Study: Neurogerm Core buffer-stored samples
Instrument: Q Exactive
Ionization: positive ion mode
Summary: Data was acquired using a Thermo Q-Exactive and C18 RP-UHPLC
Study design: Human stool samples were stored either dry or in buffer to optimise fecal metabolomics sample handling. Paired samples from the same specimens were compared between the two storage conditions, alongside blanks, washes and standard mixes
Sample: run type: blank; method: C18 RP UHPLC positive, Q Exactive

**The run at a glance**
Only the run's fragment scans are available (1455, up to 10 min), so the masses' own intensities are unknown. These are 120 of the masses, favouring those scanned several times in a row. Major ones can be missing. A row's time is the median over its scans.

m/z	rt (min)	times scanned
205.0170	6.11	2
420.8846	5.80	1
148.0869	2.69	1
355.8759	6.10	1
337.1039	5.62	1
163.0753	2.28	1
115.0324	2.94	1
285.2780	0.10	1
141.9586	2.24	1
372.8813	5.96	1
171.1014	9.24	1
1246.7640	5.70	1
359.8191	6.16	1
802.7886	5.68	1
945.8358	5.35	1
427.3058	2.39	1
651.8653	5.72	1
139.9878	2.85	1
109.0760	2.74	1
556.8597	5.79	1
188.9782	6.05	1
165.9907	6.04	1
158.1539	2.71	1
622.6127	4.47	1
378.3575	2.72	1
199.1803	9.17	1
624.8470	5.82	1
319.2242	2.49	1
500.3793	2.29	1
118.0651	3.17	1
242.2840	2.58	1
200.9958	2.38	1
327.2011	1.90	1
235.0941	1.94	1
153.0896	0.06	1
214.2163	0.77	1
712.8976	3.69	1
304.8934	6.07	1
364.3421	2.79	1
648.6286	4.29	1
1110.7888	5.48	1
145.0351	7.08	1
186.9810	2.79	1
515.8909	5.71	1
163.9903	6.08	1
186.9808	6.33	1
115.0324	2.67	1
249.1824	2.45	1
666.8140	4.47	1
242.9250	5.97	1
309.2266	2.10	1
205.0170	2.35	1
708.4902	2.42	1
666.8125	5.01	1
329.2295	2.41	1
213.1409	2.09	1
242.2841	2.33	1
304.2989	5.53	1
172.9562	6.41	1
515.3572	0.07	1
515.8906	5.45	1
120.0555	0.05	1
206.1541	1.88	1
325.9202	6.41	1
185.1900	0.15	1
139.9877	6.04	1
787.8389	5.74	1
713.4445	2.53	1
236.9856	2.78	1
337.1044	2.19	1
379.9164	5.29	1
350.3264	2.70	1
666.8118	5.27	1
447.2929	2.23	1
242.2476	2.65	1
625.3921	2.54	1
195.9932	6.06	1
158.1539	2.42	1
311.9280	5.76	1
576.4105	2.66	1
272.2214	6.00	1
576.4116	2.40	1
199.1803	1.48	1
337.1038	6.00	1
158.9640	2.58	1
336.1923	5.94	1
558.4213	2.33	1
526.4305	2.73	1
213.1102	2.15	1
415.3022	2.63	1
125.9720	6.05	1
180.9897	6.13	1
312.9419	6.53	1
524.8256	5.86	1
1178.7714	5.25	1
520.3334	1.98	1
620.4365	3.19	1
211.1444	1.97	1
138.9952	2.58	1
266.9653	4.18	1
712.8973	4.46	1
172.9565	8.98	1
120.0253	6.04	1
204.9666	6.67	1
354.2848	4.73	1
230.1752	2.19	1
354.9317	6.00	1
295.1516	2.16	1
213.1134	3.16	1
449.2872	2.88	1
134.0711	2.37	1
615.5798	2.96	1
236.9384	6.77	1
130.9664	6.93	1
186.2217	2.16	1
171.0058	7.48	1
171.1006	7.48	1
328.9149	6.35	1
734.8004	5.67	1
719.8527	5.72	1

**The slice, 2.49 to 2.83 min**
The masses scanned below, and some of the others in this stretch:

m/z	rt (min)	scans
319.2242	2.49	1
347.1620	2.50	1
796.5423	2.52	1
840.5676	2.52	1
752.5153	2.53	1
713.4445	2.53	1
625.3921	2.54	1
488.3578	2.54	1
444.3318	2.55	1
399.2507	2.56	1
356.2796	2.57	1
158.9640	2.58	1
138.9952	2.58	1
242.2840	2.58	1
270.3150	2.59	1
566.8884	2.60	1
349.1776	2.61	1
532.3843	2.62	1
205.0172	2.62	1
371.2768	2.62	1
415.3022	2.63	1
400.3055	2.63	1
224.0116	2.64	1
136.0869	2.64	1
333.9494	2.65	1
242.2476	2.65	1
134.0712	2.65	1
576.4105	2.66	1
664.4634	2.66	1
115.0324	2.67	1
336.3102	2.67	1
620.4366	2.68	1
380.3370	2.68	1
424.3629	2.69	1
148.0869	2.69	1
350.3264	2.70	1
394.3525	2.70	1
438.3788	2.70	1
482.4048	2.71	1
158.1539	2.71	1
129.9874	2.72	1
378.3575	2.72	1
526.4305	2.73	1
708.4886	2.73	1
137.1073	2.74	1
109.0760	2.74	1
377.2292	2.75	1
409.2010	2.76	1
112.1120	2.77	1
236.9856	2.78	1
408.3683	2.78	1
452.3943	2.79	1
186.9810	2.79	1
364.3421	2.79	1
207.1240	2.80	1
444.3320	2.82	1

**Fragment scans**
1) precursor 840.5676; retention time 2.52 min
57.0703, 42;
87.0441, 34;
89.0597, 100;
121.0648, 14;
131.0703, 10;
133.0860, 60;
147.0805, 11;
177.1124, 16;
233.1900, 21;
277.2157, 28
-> C42H82NO15+; most likely C42H78O15 as [M+NH4]+. No structure assigned. (p = 0.72).
Fragment ions:
  277.2157 = C18H29O2+
  233.1900 = C16H25O+
  177.1124 = C8H17O4+
  147.0805 = C10H11O+
  133.0860 = C6H13O3+
  131.0703 = C6H11O3+
  121.0648 = C8H9O+
  89.0597 = C4H9O2+
  87.0441 = C4H7O2+
  57.0703 = C4H9+

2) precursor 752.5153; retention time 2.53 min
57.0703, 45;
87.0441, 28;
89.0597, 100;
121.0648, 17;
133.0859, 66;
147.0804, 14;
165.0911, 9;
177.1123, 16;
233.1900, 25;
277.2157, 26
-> [M+NH4]+ of C38H70O13, probably CC(C)(C)CC(C)(C)c1ccc(OCCOCCOCCOCCOCCOCCOCCOCCOCCOCCOCCOCCO)cc1. (p = 0.75). Likely class: Benzene and substituted derivatives.
Candidates for C38H70O13 [M+NH4]+, with the chance of each:
  CC(C)(C)CC(C)(C)c1ccc(OCCOCCOCCOCCOCCOCCOCCOCCOCCOCCOCCOCCO)cc1: 0.75
  CCCCCCCCc1ccc(OCCOCCOCCOCCOCCOCCOCCOCCOCCOCCOCCOCCO)cc1: 0.04
  none of these: 0.21
Fragment ions:
  277.2157 = C18H29O2+ from *CCOCCOc1ccc(C(C)(C)CC(C)(C)C)cc1
  233.1900 = C16H25O+ from *CCOc1ccc(C(C)(C)CC(C)(C)C)cc1
  177.1123 = C8H17O4+ from *CCOCCOCCOCCO
  165.0911 = C10H13O2+
  147.0804 = C10H11O+
  133.0859 = C6H13O3+ from *CCOCCOCCO
  121.0648 = C8H9O+
  89.0597 = C4H9O2+ from *CCOCCO
  87.0441 = C4H7O2+
  57.0703 = C4H9+ from *C(C)(C)C

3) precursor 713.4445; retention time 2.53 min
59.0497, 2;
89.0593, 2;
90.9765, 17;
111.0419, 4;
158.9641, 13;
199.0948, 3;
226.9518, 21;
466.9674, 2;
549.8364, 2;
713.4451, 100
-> No annotation.

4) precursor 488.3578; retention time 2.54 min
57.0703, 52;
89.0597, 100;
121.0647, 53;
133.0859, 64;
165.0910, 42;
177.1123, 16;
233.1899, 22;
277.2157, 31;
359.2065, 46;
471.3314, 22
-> [M+NH4]+ of C26H46O7, probably CC(C)(C)CC(C)(C)c1ccc(OCCOCCOCCOCCOCCOCCO)cc1. (p = 0.78). Likely class: Benzene and substituted derivatives.
Candidates for C26H46O7 [M+NH4]+, with the chance of each:
  CC(C)(C)CC(C)(C)c1ccc(OCCOCCOCCOCCOCCOCCO)cc1: 0.78
  none of these: 0.22
Fragment ions:
  471.3314 = C26H47O7+
  359.2065 = C18H31O7+ from *c1ccc(OCCOCCOCCOCCOCCOCCO)cc1
  233.1899 = C16H25O+ from *CCOc1ccc(C(C)(C)CC(C)(C)C)cc1
  165.0910 = C10H13O2+
  121.0647 = C8H9O+
  57.0703 = C4H9+ from *C(C)(C)C

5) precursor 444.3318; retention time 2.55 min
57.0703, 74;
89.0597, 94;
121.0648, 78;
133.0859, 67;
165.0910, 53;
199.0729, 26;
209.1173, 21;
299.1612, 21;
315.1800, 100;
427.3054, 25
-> [M+NH4]+ of C24H42O6, probably CC(C)(C)CC(C)(C)c1ccc(OCCOCCOCCOCCOCCO)cc1. (p = 0.76). Likely class: Benzene and substituted derivatives.
Candidates for C24H42O6 [M+NH4]+, with the chance of each:
  CC(C)(C)CC(C)(C)c1ccc(OCCOCCOCCOCCOCCO)cc1: 0.76
  none of these: 0.24
Fragment ions:
  427.3054 = C24H43O6+
  315.1800 = C16H27O6+ from *c1ccc(OCCOCCOCCOCCOCCO)cc1
  209.1173 = C12H17O3+
  165.0910 = C10H13O2+
  121.0648 = C8H9O+
  57.0703 = C4H9+ from *C(C)(C)C

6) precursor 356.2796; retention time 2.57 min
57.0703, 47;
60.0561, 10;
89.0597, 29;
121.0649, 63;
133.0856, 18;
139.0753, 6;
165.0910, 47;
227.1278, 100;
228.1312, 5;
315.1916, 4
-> Tentatively CC(C)(C)CC(C)(C)c1ccc(OCCOCCOCCO)cc1 or a related isomer (C20H34O4, [M+NH4]+). (p = 0.53). Likely class: Benzene and substituted derivatives.
Candidates for C20H34O4 [M+NH4]+, with the chance of each:
  CC(C)(C)CC(C)(C)c1ccc(OCCOCCOCCO)cc1: 0.42
  none of these: 0.58
Fragment ions:
  227.1278 = C12H19O4+
  165.0910 = C10H13O2+
  139.0753 = C8H11O2+
  121.0649 = C8H9O+
  57.0703 = C4H9+

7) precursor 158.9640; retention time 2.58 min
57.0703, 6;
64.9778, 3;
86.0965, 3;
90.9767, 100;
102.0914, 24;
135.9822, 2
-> Reads as salt cluster ion. (p = 0.80)

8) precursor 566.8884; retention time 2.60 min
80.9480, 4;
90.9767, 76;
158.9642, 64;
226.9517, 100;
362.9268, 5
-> Reads as salt cluster ion. (p = 0.80)

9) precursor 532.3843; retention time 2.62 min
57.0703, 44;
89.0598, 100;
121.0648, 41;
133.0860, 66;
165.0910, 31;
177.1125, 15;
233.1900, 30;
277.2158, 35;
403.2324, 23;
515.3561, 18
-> [M+NH4]+ of C28H50O8, probably CC(C)(C)CC(C)(C)c1ccc(OCCOCCOCCOCCOCCOCCOCCO)cc1. (p = 0.77).
Candidates for C28H50O8 [M+NH4]+, with the chance of each:
  CC(C)(C)CC(C)(C)c1ccc(OCCOCCOCCOCCOCCOCCOCCO)cc1: 0.77
  none of these: 0.23
Fragment ions:
  515.3561 = C28H51O8+
  403.2324 = C20H35O8+ from *c1ccc(OCCOCCOCCOCCOCCOCCOCCO)cc1
  277.2158 = C18H29O2+ from *CCOCCOc1ccc(C(C)(C)CC(C)(C)C)cc1
  233.1900 = C16H25O+ from *CCOc1ccc(C(C)(C)CC(C)(C)C)cc1
  165.0910 = C10H13O2+
  121.0648 = C8H9O+
  57.0703 = C4H9+ from *C(C)(C)C

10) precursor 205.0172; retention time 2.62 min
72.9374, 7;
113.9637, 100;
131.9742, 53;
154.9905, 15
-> Reads as inorganic or metal-containing ion. (p = 0.80)

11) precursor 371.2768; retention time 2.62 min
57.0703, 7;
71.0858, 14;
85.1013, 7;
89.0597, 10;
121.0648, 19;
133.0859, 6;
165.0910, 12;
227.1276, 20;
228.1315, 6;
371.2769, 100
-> C19H40NaO5+; most likely C19H40O5 as [M+Na]+. No structure assigned. Another ion of the same compound would help confirm this. (p = 0.76).
Fragment ions:
  371.2769 = C19H40NaO5+ precursor
  121.0648 = C8H9O+
  85.1013 = C6H13+
  71.0858 = C5H11+
  57.0703 = C4H9+

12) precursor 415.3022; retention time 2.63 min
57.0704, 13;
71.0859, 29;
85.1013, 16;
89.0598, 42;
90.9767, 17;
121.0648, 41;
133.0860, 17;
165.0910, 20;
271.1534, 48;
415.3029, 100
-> Unknown.

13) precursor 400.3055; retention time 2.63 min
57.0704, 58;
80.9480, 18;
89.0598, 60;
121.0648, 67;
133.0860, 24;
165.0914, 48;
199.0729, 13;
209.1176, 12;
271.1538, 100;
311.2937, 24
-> [M+NH4]+ of C22H38O5, probably Triton X-45(n=4), CC(C)(C)CC(C)(C)c1ccc(OCCOCCOCCOCCO)cc1. (p = 0.78). Likely class: Benzene and substituted derivatives.
Candidates for C22H38O5 [M+NH4]+, with the chance of each:
  Triton X-45(n=4), CC(C)(C)CC(C)(C)c1ccc(OCCOCCOCCOCCO)cc1: 0.78
  none of these: 0.22
Fragment ions:
  311.2937 = C20H39O2+
  271.1538 = C14H23O5+ from *c1ccc(OCCOCCOCCOCCO)cc1
  209.1176 = C12H17O3+
  165.0914 = C10H13O2+
  121.0648 = C8H9O+
  57.0704 = C4H9+ from *C(C)(C)C

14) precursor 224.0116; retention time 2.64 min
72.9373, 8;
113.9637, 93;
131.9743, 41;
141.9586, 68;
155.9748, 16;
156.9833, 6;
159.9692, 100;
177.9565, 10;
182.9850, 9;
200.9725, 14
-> Reads as inorganic or metal-containing ion. (p = 0.80)

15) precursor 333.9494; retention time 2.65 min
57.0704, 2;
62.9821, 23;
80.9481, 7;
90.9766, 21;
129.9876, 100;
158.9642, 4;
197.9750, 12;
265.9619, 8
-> Reads as inorganic or metal-containing ion. (p = 0.80)

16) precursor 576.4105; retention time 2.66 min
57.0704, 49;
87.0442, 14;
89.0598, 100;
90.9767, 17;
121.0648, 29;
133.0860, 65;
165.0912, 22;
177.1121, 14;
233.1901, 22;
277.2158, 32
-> Tentatively Anapoe-X-114, CC(C)(C)CC(C)(C)c1ccc(OCCOCCOCCOCCOCCOCCOCCOCCO)cc1 (C30H54O9, [M+NH4]+). (p = 0.53).
Candidates for C30H54O9 [M+NH4]+, with the chance of each:
  Anapoe-X-114, CC(C)(C)CC(C)(C)c1ccc(OCCOCCOCCOCCOCCOCCOCCOCCO)cc1: 0.53
  CCCCCCCCc1ccc(OCCOCCOCCOCCOCCOCCOCCOCCO)cc1: 0.11
  none of these: 0.36
Fragment ions:
  277.2158 = C18H29O2+
  233.1901 = C16H25O+
  177.1121 = C8H17O4+
  165.0912 = C10H13O2+
  133.0860 = C6H13O3+
  121.0648 = C8H9O+
  89.0598 = C4H9O2+
  87.0442 = C4H7O2+
  57.0704 = C4H9+

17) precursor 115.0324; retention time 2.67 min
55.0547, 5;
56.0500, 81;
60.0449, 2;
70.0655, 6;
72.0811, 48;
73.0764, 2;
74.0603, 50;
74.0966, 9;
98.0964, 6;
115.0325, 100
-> Unknown.

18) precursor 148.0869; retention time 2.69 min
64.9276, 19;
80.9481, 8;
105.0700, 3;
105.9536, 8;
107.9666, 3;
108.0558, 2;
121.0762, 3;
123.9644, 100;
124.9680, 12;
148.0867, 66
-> Best ion formula, uncertain: C8H10N3+. Another ion of the same compound would help confirm this. Some main peaks are unassigned, so the spectrum may be mixed.

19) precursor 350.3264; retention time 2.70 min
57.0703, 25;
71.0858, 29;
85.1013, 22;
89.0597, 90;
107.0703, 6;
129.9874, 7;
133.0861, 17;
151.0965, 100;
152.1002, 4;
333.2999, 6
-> Tentatively 2-[2-(2-tridecoxyethoxy)ethoxy]ethanol, CCCCCCCCCCCCCOCCOCCOCCO or a related isomer (C19H40O4, [M+NH4]+). (p = 0.59). Likely class: Organooxygen compounds.
Fragment ions:
  333.2999 = C19H41O4+
  151.0965 = C6H15O4+
  107.0703 = C4H11O3+
  85.1013 = C6H13+
  71.0858 = C5H11+
  57.0703 = C4H9+

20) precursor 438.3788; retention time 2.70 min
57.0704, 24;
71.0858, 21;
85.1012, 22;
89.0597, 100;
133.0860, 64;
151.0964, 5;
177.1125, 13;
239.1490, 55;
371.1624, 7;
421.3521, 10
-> C23H52NO6+; most likely C23H48O6 as [M+NH4]+. No structure assigned. (p = 0.88).
Candidates for C23H48O6 [M+NH4]+, with the chance of each:
  2-[2-[2-[2-(2-tridecoxyethoxy)ethoxy]ethoxy]ethoxy]ethanol, CCCCCCCCCCCCCOCCOCCOCCOCCOCCO: 0.13
  CCCCCCCCCCCC(C)OCCOCCOCCOCCOCCO (in silico): 0.08
  CCCCCCCC(CCCCC)OCCOCCOCCOCCOCCO: 0.03
  none of these: 0.76
Fragment ions:
  421.3521 = C23H49O6+
  239.1490 = C10H23O6+
  151.0964 = C6H15O4+
  85.1012 = C6H13+
  71.0858 = C5H11+
  57.0704 = C4H9+

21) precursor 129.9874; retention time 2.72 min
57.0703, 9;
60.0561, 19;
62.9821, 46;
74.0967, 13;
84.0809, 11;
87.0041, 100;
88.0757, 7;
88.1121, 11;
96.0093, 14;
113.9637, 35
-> Unassigned.

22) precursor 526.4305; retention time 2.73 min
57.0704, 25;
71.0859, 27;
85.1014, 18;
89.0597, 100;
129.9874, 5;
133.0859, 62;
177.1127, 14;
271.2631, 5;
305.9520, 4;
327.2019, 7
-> Tentatively CCCCCCCCCCCCCOCCOCCOCCOCCOCCOCCOCCO or a related isomer (C27H56O8, [M+NH4]+). (p = 0.70). Likely class: Organooxygen compounds.
Fragment ions:
  327.2019 = C14H31O8+
  271.2631 = C17H35O2+
  85.1014 = C6H13+
  71.0859 = C5H11+
  57.0704 = C4H9+

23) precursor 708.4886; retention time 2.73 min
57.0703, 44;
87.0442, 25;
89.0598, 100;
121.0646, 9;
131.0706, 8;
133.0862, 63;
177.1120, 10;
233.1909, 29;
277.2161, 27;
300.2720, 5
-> [M+NH4]+ of C36H66O12, probably Octoxynol-11, CC(C)(C)CC(C)(C)c1ccc(OCCOCCOCCOCCOCCOCCOCCOCCOCCOCCOCCO)cc1. (p = 0.75).
Candidates for C36H66O12 [M+NH4]+, with the chance of each:
  Octoxynol-11, CC(C)(C)CC(C)(C)c1ccc(OCCOCCOCCOCCOCCOCCOCCOCCOCCOCCOCCO)cc1: 0.75
  CCCCCCCCc1ccc(OCCOCCOCCOCCOCCOCCOCCOCCOCCOCCOCCO)cc1: 0.03
  none of these: 0.22
Fragment ions:
  277.2161 = C18H29O2+ from *CCOCCOc1ccc(C(C)(C)CC(C)(C)C)cc1
  233.1909 = C16H25O+ from *CCOc1ccc(C(C)(C)CC(C)(C)C)cc1
  177.1120 = C8H17O4+ from *CCOCCOCCOCCO
  133.0862 = C6H13O3+ from *CCOCCOCCO
  131.0706 = C6H11O3+
  121.0646 = C8H9O+
  89.0598 = C4H9O2+ from *CCOCCO
  87.0442 = C4H7O2+
  57.0703 = C4H9+ from *C(C)(C)C

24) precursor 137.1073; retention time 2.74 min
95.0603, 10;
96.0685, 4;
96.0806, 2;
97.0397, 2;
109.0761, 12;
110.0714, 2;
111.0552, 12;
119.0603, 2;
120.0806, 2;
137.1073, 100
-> Composition C8H13N2+; not identified further. (p = 0.98).
Candidates for C8H12N2 [M+H]+, with the chance of each:
  2,3,5,6-Tetramethylpyrazine, Cc1nc(C)c(C)nc1C: 0.19
  2-ethyl-3,5-dimethylpyrazine, CCc1ncc(C)nc1C: 0.04
  none of these: 0.77
Fragment ions:
  137.1073 = C8H13N2+ precursor
  120.0806 = C8H10N+
  109.0761 = C6H9N2+
  96.0806 = C6H10N+
  95.0603 = C5H7N2+

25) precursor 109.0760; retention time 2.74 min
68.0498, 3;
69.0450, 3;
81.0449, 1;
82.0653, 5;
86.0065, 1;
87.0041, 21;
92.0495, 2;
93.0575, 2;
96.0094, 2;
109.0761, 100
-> C6H9N2+; most likely C6H8N2 as [M+H]+. No structure assigned.

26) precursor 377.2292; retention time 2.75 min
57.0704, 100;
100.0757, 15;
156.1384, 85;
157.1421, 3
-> Not annotated.

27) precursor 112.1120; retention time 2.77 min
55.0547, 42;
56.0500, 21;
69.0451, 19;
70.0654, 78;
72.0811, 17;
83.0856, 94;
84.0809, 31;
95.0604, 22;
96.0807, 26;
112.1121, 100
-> C7H14N+; most likely C7H13N as [M+H]+. No structure assigned. (p = 0.80).
Fragment ions:
  112.1121 = C7H14N+ precursor
  96.0807 = C6H10N+
  84.0809 = C5H10N+
  83.0856 = C6H11+
  72.0811 = C4H10N+
  70.0654 = C4H8N+
  56.0500 = C3H6N+
  55.0547 = C4H7+

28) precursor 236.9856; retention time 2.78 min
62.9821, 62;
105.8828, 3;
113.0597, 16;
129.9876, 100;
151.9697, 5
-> Reads as inorganic or metal-containing ion. (p = 0.80)

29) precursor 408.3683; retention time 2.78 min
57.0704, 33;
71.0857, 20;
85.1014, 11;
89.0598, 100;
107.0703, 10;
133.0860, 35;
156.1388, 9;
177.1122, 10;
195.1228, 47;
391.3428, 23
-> Tentatively 2-[2-[2-(2-tetradecoxyethoxy)ethoxy]ethoxy]ethanol, CCCCCCCCCCCCCCOCCOCCOCCOCCO or a related isomer (C22H46O5, [M+NH4]+). (p = 0.69). Likely class: Organooxygen compounds.
Fragment ions:
  391.3428 = C22H47O5+
  195.1228 = C8H19O5+
  156.1388 = C9H18NO+
  107.0703 = C4H11O3+
  85.1014 = C6H13+
  71.0857 = C5H11+
  57.0704 = C4H9+

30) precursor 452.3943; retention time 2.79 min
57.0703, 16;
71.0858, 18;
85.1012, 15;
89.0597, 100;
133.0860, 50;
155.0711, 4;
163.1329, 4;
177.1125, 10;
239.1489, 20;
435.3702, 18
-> Tentatively CCCCCCCCCCCCCCOCCOCCOCCOCCOCCO or a related isomer (C24H50O6, [M+NH4]+). (p = 0.52). Likely class: Organooxygen compounds.
Candidates for C24H50O6 [M+NH4]+, with the chance of each:
  CCCCCCCCCCCCCCOCCOCCOCCOCCOCCO: 0.42
  none of these: 0.58
Fragment ions:
  435.3702 = C24H51O6+
  239.1489 = C10H23O6+
  163.1329 = C8H19O3+
  155.0711 = C8H11O3+
  85.1012 = C6H13+
  71.0858 = C5H11+
  57.0703 = C4H9+

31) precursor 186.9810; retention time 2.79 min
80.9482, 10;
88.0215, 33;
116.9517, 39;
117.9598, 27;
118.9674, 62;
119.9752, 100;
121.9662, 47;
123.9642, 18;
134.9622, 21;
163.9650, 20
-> Reads as inorganic or metal-containing ion. (p = 0.80)

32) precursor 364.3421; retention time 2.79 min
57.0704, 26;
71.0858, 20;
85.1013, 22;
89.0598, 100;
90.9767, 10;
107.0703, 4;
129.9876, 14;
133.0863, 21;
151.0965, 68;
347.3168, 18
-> Tentatively 2-[2-(2-tetradecoxyethoxy)ethoxy]ethanol, CCCCCCCCCCCCCCOCCOCCOCCO or a related isomer (C20H42O4, [M+NH4]+). (p = 0.58). Likely class: Organooxygen compounds.
Fragment ions:
  347.3168 = C20H43O4+
  151.0965 = C6H15O4+
  85.1013 = C6H13+
  71.0858 = C5H11+
  57.0704 = C4H9+

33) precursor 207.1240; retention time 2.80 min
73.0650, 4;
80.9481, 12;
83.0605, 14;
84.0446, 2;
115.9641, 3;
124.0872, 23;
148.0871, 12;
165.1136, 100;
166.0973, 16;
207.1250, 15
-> C10H15N4O+; most likely C10H14N4O as [M+H]+. No structure assigned. (p = 0.80).
Fragment ions:
  207.1250 = C10H15N4O+ precursor
  166.0973 = C8H12N3O+
  165.1136 = C8H13N4+
  148.0871 = C8H10N3+
  124.0872 = C6H10N3+
  83.0605 = C4H7N2+
  73.0650 = C4H9O+

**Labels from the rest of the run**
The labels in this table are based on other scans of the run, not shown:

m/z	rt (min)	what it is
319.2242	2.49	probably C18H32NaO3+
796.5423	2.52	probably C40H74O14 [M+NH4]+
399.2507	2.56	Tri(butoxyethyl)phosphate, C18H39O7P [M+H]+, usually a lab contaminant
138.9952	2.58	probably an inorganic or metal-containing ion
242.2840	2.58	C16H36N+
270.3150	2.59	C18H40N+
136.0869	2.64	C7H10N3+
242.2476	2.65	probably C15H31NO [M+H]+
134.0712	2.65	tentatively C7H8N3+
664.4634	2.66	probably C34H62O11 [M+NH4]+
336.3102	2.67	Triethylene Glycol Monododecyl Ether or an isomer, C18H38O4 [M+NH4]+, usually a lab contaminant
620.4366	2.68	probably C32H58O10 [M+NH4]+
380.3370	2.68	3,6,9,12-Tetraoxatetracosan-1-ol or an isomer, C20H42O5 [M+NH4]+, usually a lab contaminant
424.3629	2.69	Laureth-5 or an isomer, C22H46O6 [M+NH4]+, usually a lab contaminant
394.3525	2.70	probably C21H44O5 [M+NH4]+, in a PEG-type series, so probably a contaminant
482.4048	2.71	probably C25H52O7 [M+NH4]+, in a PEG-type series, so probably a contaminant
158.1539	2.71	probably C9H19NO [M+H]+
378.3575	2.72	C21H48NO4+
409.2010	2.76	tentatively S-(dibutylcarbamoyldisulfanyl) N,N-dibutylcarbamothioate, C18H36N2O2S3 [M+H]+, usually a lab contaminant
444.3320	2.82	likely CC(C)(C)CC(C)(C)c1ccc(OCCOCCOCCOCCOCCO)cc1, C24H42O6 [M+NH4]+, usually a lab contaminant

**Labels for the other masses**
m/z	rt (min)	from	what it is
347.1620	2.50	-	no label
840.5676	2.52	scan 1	probably C42H78O15 [M+NH4]+
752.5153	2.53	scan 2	likely CC(C)(C)CC(C)(C)c1ccc(OCCOCCOCCOCCOCCOCCOCCOCCOCCOCCOCCOCCO)cc1, C38H70O13 [M+NH4]+, usually a lab contaminant
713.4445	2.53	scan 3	no label
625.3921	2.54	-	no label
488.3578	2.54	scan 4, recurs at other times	likely CC(C)(C)CC(C)(C)c1ccc(OCCOCCOCCOCCOCCOCCO)cc1, C26H46O7 [M+NH4]+, usually a lab contaminant (perhaps background, or a peak's tail)
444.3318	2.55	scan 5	likely CC(C)(C)CC(C)(C)c1ccc(OCCOCCOCCOCCOCCO)cc1, C24H42O6 [M+NH4]+, usually a lab contaminant
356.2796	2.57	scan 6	tentatively CC(C)(C)CC(C)(C)c1ccc(OCCOCCOCCO)cc1 or an isomer, C20H34O4 [M+NH4]+, usually a lab contaminant
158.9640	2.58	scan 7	probably a salt cluster ion
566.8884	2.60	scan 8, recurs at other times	probably a salt cluster ion (perhaps background, or a peak's tail)
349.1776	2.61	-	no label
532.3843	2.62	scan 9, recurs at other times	likely CC(C)(C)CC(C)(C)c1ccc(OCCOCCOCCOCCOCCOCCOCCO)cc1, C28H50O8 [M+NH4]+, usually a lab contaminant (perhaps background, or a peak's tail)
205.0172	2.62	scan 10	probably an inorganic or metal-containing ion
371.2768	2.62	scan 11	probably C19H40O5 [M+Na]+
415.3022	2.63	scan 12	no label
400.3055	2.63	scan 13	likely Triton X-45(n=4), C22H38O5 [M+NH4]+, usually a lab contaminant
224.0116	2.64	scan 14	probably an inorganic or metal-containing ion
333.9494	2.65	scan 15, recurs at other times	probably an inorganic or metal-containing ion (perhaps background, or a peak's tail)
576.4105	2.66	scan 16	tentatively Anapoe-X-114, C30H54O9 [M+NH4]+, usually a lab contaminant
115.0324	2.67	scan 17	no label
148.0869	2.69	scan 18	tentatively C8H10N3+ (the spectrum may be mixed)
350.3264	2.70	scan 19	tentatively 2-[2-(2-tridecoxyethoxy)ethoxy]ethanol or an isomer, C19H40O4 [M+NH4]+, usually a lab contaminant
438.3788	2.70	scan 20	probably C23H48O6 [M+NH4]+, in a PEG-type series, so probably a contaminant
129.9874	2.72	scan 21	no label
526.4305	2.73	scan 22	tentatively CCCCCCCCCCCCCOCCOCCOCCOCCOCCOCCOCCO or an isomer, C27H56O8 [M+NH4]+, usually a lab contaminant
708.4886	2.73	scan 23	likely Octoxynol-11, C36H66O12 [M+NH4]+, usually a lab contaminant
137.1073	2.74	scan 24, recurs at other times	C8H13N2+ (perhaps background, or a peak's tail)
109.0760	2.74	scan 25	probably C6H8N2 [M+H]+
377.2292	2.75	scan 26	no label
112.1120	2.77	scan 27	probably C7H13N [M+H]+
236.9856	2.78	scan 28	probably an inorganic or metal-containing ion
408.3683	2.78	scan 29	tentatively 2-[2-[2-(2-tetradecoxyethoxy)ethoxy]ethoxy]ethanol or an isomer, C22H46O5 [M+NH4]+, usually a lab contaminant
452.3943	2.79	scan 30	tentatively CCCCCCCCCCCCCCOCCOCCOCCOCCOCCO or an isomer, C24H50O6 [M+NH4]+, usually a lab contaminant
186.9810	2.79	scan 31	probably an inorganic or metal-containing ion
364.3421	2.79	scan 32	tentatively 2-[2-(2-tetradecoxyethoxy)ethoxy]ethanol or an isomer, C20H42O4 [M+NH4]+, usually a lab contaminant
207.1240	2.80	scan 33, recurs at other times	probably C10H14N4O [M+H]+ (perhaps background, or a peak's tail)